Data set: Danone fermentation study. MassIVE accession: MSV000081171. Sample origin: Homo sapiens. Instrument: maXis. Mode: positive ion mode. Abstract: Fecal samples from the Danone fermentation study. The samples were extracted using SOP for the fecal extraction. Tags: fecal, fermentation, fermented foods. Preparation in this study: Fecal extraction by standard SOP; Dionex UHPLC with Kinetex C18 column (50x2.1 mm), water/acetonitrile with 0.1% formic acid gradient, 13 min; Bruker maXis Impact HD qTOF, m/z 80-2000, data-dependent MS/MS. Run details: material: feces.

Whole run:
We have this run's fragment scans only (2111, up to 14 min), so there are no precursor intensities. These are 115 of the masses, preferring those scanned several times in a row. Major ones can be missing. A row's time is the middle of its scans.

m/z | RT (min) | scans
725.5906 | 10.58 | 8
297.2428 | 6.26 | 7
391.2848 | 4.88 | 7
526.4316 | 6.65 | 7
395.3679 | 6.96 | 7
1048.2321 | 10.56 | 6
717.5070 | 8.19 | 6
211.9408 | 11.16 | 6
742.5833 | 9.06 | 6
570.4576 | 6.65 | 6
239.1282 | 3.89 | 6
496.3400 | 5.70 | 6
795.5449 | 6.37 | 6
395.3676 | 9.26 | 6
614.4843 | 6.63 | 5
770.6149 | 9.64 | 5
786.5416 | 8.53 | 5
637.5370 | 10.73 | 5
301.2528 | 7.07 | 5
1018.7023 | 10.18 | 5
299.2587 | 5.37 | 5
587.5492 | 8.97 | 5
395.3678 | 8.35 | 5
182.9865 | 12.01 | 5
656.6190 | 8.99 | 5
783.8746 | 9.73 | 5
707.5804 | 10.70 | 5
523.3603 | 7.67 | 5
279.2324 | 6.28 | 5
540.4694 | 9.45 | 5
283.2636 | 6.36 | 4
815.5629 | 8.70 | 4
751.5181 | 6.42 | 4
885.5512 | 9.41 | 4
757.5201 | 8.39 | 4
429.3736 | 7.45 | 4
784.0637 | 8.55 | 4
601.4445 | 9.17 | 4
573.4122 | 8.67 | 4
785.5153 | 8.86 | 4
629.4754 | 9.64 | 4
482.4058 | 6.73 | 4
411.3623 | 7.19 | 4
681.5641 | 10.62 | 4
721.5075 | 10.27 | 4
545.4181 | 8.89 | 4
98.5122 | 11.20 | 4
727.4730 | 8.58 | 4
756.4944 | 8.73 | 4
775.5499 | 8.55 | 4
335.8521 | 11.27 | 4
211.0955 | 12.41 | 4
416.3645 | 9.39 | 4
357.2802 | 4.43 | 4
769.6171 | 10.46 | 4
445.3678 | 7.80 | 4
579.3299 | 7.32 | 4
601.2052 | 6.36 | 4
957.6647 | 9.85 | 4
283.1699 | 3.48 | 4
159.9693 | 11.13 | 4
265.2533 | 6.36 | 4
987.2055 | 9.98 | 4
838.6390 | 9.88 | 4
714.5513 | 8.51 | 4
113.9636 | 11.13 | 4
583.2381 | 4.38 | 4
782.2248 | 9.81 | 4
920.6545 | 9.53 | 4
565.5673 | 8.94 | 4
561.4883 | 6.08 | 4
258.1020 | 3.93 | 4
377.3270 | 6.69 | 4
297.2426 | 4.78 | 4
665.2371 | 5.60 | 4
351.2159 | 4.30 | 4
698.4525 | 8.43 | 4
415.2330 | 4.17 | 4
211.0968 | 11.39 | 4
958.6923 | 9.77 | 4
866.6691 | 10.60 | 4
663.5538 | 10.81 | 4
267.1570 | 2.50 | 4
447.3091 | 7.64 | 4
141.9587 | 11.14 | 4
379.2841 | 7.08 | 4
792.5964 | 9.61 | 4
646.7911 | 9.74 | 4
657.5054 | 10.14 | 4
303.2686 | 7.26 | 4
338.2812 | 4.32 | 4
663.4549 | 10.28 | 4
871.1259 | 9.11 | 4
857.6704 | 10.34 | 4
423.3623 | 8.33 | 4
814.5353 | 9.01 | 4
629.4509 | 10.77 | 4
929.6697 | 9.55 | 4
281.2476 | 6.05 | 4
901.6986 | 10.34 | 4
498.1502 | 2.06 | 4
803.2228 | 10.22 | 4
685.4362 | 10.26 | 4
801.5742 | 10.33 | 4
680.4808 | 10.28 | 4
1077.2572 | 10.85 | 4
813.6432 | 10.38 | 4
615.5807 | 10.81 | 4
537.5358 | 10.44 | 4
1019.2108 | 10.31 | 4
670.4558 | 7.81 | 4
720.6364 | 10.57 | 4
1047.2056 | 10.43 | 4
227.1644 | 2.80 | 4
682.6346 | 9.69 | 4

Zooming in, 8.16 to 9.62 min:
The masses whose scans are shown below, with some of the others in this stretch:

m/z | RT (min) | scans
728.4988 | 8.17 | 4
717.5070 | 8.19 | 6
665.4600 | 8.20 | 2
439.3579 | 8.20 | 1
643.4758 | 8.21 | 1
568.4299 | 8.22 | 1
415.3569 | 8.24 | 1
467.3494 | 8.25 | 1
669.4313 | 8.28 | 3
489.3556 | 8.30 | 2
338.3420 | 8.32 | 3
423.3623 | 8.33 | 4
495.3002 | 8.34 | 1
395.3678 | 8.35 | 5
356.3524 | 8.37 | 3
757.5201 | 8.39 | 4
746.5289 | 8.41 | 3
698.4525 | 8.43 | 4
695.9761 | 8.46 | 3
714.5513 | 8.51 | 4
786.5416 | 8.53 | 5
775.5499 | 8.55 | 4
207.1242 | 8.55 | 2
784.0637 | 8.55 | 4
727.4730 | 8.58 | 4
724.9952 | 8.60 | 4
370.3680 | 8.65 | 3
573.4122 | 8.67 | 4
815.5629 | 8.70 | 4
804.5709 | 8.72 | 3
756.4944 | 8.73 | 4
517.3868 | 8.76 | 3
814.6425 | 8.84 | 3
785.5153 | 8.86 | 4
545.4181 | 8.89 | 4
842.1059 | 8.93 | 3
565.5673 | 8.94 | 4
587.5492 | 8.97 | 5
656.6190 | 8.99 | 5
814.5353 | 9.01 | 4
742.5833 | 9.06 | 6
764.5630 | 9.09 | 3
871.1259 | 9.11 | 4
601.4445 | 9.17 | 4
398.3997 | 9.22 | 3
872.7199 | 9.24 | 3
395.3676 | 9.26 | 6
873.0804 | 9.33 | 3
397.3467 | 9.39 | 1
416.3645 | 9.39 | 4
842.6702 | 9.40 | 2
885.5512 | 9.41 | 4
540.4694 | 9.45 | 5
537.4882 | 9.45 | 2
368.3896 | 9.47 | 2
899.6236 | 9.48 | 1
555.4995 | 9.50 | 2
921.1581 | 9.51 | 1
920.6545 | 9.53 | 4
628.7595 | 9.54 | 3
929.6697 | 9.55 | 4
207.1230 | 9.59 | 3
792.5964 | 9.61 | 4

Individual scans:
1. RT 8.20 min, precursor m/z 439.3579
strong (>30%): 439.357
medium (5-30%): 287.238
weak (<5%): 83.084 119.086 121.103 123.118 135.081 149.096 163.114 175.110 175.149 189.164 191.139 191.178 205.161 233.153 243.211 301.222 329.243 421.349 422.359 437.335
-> Ion formula C30H47O2+; adduct and structure open.

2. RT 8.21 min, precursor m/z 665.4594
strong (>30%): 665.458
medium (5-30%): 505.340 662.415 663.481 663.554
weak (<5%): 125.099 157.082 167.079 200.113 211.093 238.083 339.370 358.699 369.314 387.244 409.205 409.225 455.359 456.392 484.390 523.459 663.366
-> Ion formula C36H66NaO9+; adduct and structure open. This ion alone may not settle the call.

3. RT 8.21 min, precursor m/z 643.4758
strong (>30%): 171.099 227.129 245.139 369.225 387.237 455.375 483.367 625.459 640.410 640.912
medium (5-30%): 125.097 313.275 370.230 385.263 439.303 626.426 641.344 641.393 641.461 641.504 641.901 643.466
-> Best ion formula, uncertain: C36H67O9+. A better scan would help confirm this.

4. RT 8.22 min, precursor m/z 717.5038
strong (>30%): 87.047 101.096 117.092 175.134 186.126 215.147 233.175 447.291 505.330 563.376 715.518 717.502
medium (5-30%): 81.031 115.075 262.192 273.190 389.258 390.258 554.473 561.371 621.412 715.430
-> By mass alone: 115.075 C6H11O2+, 101.096 C6H13O+. No formula scored well. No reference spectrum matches.

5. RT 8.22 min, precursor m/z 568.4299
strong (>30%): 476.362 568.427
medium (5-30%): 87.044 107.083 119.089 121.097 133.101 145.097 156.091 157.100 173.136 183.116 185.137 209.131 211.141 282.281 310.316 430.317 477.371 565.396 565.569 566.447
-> By mass alone: 145.097 C6H13N2O2+, 133.101 C10H13+, 121.097 C4H13N2O2+, 87.044 C4H7O2+. No formula scored well. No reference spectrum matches.

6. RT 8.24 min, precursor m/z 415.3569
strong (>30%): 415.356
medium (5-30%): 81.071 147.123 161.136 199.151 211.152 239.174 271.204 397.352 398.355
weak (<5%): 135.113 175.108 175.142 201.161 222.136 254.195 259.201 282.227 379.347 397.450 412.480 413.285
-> Best ion formula, uncertain: C28H47O2+.

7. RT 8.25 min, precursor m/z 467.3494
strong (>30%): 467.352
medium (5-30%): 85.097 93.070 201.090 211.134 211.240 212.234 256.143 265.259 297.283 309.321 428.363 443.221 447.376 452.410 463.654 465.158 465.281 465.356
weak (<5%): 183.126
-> Ion formula C29H48NaO3+; adduct and structure open. This ion alone may not settle the call.

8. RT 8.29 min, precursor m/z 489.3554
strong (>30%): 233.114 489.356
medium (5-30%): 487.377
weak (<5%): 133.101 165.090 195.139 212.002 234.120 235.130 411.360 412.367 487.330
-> Best ion formula, uncertain: C30H49O5+. A better scan would help confirm this.

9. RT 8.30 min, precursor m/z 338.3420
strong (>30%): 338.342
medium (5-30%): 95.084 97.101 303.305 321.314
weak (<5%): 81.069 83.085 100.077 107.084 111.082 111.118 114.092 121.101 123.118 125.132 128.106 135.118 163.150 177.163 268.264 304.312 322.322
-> Likely formula C22H43NO ([M+H]+, ion C22H44NO+).
Peaks: m/z 338.342 C22H44NO+ (precursor); m/z 321.314 C22H41O+; m/z 303.305 C22H39+; m/z 268.264 C17H34NO+; m/z 177.163 C13H21+; m/z 128.106 C7H14NO+; m/z 125.132 C9H17+; m/z 123.118 C9H15+; m/z 121.101 C9H13+; m/z 114.092 C6H12NO+; m/z 111.118 C8H15+; m/z 100.077 C5H10NO+; m/z 97.101 C7H13+; m/z 83.085 C6H11+; m/z 81.069 C6H9+

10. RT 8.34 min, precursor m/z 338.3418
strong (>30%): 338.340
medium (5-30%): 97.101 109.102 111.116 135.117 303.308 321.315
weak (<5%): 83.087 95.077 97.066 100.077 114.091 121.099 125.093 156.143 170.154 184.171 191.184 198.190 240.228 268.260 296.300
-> A weak lead: FA 22:1 amide, C22H43NO, [M+H]+. A better scan would help confirm this.
Peaks: m/z 338.340 C22H44NO+ (precursor); m/z 321.315 C22H41O+; m/z 170.154 C10H20NO+; m/z 135.117 C10H15+; m/z 114.091 C6H12NO+; m/z 109.102 C8H13+; m/z 97.101 C7H13+; m/z 97.066 C6H9O+; m/z 83.087 C6H11+

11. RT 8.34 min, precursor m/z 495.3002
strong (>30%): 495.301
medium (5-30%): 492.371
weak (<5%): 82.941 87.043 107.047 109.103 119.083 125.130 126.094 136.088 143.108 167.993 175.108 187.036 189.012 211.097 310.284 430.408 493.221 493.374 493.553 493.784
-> Ion formula C29H45NaO3P+; adduct and structure open. This ion alone may not settle the call.

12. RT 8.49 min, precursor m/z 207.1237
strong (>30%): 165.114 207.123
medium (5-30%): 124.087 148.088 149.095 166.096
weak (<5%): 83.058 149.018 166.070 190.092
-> Ion formula C10H15N4O+; adduct and structure open.
Peaks: m/z 207.123 C10H15N4O+ (precursor); m/z 165.114 C8H13N4+; m/z 148.088 C8H10N3+; m/z 124.087 C6H10N3+

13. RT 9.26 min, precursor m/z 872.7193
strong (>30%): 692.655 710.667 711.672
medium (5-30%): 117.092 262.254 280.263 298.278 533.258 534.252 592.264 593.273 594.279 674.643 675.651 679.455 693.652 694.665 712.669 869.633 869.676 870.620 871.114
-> Likely formula C50H97NO10 ([M+H]+, ion C50H98NO10+).
Peaks: m/z 710.667 C44H88NO5+; m/z 693.652 C48H85O2+; m/z 692.655 C44H86NO4+; m/z 674.643 C44H84NO3+; m/z 280.263 C18H34NO+; m/z 117.092 C6H13O2+

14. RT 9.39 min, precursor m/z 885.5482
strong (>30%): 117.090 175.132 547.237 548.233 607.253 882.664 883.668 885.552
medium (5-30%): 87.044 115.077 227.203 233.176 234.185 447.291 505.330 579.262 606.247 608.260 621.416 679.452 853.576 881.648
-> Likely formula C55H72N4O6 ([M+H]+, ion C55H73N4O6+). Class: Tetrapyrroles and derivatives.
Peaks: m/z 885.552 C55H73N4O6+ (precursor); m/z 679.452 C49H59O2+; m/z 607.253 C35H35N4O6+; m/z 606.247 C35H34N4O6+•; m/z 547.237 C35H33NO5+•; m/z 505.330 C33H45O4+; m/z 447.291 C30H39O3+; m/z 234.185 C15H24NO+; m/z 233.176 C13H21N4+; m/z 117.090 C6H13O2+; m/z 87.044 C4H7O2+

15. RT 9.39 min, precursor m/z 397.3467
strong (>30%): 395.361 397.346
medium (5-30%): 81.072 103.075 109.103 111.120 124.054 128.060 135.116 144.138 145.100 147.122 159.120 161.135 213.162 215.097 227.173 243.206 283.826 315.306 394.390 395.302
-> Best ion formula, uncertain: C28H45O+.

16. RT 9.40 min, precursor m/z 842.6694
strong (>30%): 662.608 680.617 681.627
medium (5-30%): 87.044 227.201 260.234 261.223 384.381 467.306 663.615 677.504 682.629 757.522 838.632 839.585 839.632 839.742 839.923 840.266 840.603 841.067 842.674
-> Likely formula C48H91NO10 ([M+H]+, ion C48H92NO10+). Class: Sphingolipids. A better scan would help confirm this.
Peaks: m/z 842.674 C48H92NO10+ (precursor); m/z 680.617 C42H82NO5+; m/z 662.608 C42H80NO4+; m/z 227.201 C14H27O2+; m/z 87.044 C4H7O2+

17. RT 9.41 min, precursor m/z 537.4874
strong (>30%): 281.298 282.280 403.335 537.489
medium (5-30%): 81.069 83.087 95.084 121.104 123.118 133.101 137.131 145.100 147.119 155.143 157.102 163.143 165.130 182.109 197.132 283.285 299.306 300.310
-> By mass alone: 155.143 C10H19O+, 133.101 C10H13+. No formula scored well. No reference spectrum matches.

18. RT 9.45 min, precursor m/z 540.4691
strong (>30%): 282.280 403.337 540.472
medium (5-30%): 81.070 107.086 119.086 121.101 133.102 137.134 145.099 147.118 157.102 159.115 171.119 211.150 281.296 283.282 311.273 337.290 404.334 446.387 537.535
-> By mass alone: 133.102 C10H13+, 121.101 C9H13+, 119.086 C9H11+, 107.086 C8H11+, 81.070 C6H9+. No formula scored well. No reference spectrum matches.

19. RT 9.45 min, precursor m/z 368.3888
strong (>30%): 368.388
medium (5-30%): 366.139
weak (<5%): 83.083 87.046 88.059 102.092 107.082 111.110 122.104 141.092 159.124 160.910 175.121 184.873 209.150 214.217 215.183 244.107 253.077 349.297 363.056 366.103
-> By mass alone: 107.082 C3H11N2O2+, 102.092 C5H12NO+. No formula scored well. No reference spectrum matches.

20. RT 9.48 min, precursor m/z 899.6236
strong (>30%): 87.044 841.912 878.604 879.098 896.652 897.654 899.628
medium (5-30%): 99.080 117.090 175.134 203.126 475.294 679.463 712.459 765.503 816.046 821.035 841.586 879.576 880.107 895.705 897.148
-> By mass alone: 87.044 C4H7O2+. No formula scored well. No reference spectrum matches.

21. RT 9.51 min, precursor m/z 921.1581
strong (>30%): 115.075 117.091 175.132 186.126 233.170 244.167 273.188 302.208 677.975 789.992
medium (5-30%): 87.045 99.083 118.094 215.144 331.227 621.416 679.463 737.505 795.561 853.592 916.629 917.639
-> By mass alone: 117.091 C6H13O2+, 115.075 C6H11O2+, 87.045 C4H7O2+. No formula scored well. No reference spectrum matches.

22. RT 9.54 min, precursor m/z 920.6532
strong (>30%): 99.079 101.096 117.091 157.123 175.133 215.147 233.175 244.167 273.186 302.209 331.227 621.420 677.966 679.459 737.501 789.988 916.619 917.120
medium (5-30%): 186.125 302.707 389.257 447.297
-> By mass alone: 117.091 C6H13O2+, 101.096 C6H13O+. No formula scored well. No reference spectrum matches.

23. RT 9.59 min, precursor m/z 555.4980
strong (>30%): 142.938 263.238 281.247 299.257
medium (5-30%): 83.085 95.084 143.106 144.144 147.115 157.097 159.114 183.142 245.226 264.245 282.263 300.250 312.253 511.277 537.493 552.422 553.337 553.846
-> Best ion formula, uncertain: C34H67O5+.

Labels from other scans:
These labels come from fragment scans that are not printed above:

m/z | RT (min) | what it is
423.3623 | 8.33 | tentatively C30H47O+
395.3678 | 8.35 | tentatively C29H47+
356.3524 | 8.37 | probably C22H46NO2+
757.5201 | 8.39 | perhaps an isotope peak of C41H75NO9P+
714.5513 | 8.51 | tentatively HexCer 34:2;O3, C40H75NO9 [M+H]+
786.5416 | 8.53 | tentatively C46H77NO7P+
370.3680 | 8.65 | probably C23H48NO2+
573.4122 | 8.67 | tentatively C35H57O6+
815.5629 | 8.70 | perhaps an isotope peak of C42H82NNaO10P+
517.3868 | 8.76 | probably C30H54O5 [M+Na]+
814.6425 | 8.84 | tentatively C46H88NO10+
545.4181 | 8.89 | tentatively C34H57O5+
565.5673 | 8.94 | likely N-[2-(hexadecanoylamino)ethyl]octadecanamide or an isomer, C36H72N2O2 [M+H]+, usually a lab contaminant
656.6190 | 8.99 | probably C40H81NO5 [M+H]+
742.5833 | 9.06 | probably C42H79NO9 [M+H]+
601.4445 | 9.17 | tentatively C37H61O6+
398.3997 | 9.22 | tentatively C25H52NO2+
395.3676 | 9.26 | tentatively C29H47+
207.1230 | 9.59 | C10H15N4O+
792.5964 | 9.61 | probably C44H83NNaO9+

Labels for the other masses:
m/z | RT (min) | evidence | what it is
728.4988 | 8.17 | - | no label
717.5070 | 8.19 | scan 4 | no label
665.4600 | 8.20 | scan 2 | probably C36H66NaO9+
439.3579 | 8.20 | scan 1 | probably C30H47O2+
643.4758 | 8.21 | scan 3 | tentatively C36H67O9+
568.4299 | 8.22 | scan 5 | no label
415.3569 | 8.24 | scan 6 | tentatively C28H47O2+
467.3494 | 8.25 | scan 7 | probably C29H48NaO3+
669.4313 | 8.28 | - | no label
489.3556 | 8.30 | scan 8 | tentatively C30H49O5+
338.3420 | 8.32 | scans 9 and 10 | tentatively FA 22:1 amide, C22H43NO [M+H]+, usually a lab contaminant
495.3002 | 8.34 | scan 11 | probably C29H45NaO3P+
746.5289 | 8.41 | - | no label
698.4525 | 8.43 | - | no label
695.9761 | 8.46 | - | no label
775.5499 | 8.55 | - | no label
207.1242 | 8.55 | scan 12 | C10H15N4O+
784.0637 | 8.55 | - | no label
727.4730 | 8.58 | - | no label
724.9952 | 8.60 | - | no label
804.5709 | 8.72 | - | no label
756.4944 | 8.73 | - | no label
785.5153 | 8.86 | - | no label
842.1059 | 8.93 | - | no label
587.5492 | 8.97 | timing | probably [M+Na]+ of the molecule that gives 565.5673 (likely N-[2-(hexadecanoylamino)ethyl]octadecanamide or an isomer), usually a lab contaminant
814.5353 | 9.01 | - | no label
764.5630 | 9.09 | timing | probably [M+Na]+ of the molecule that gives 742.5833 (C42H79NO9)
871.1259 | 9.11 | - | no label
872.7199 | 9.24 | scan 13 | probably C50H97NO10 [M+H]+
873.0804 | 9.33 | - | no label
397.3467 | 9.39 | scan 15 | tentatively C28H45O+
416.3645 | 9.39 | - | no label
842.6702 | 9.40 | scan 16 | probably C48H91NO10 [M+H]+
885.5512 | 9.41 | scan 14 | probably C55H72N4O6 [M+H]+
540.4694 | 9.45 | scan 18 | no label
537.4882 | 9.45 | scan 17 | no label
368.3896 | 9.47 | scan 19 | no label
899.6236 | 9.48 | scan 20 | no label
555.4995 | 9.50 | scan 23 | tentatively C34H67O5+
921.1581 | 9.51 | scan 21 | no label
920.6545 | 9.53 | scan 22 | no label
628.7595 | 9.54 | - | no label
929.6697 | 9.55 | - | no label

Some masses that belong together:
- At 8.94 min, 2 masses probably come from one molecule, likely N-[2-(hexadecanoylamino)ethyl]octadecanamide or an isomer (C36H72N2O2), usually a lab contaminant: 565.5673 [M+H]+ and 587.5492 [M+Na]+.
- At 9.06 min, 2 masses probably come from one molecule, C42H79NO9: 742.5833 [M+H]+ and 764.5630 [M+Na]+.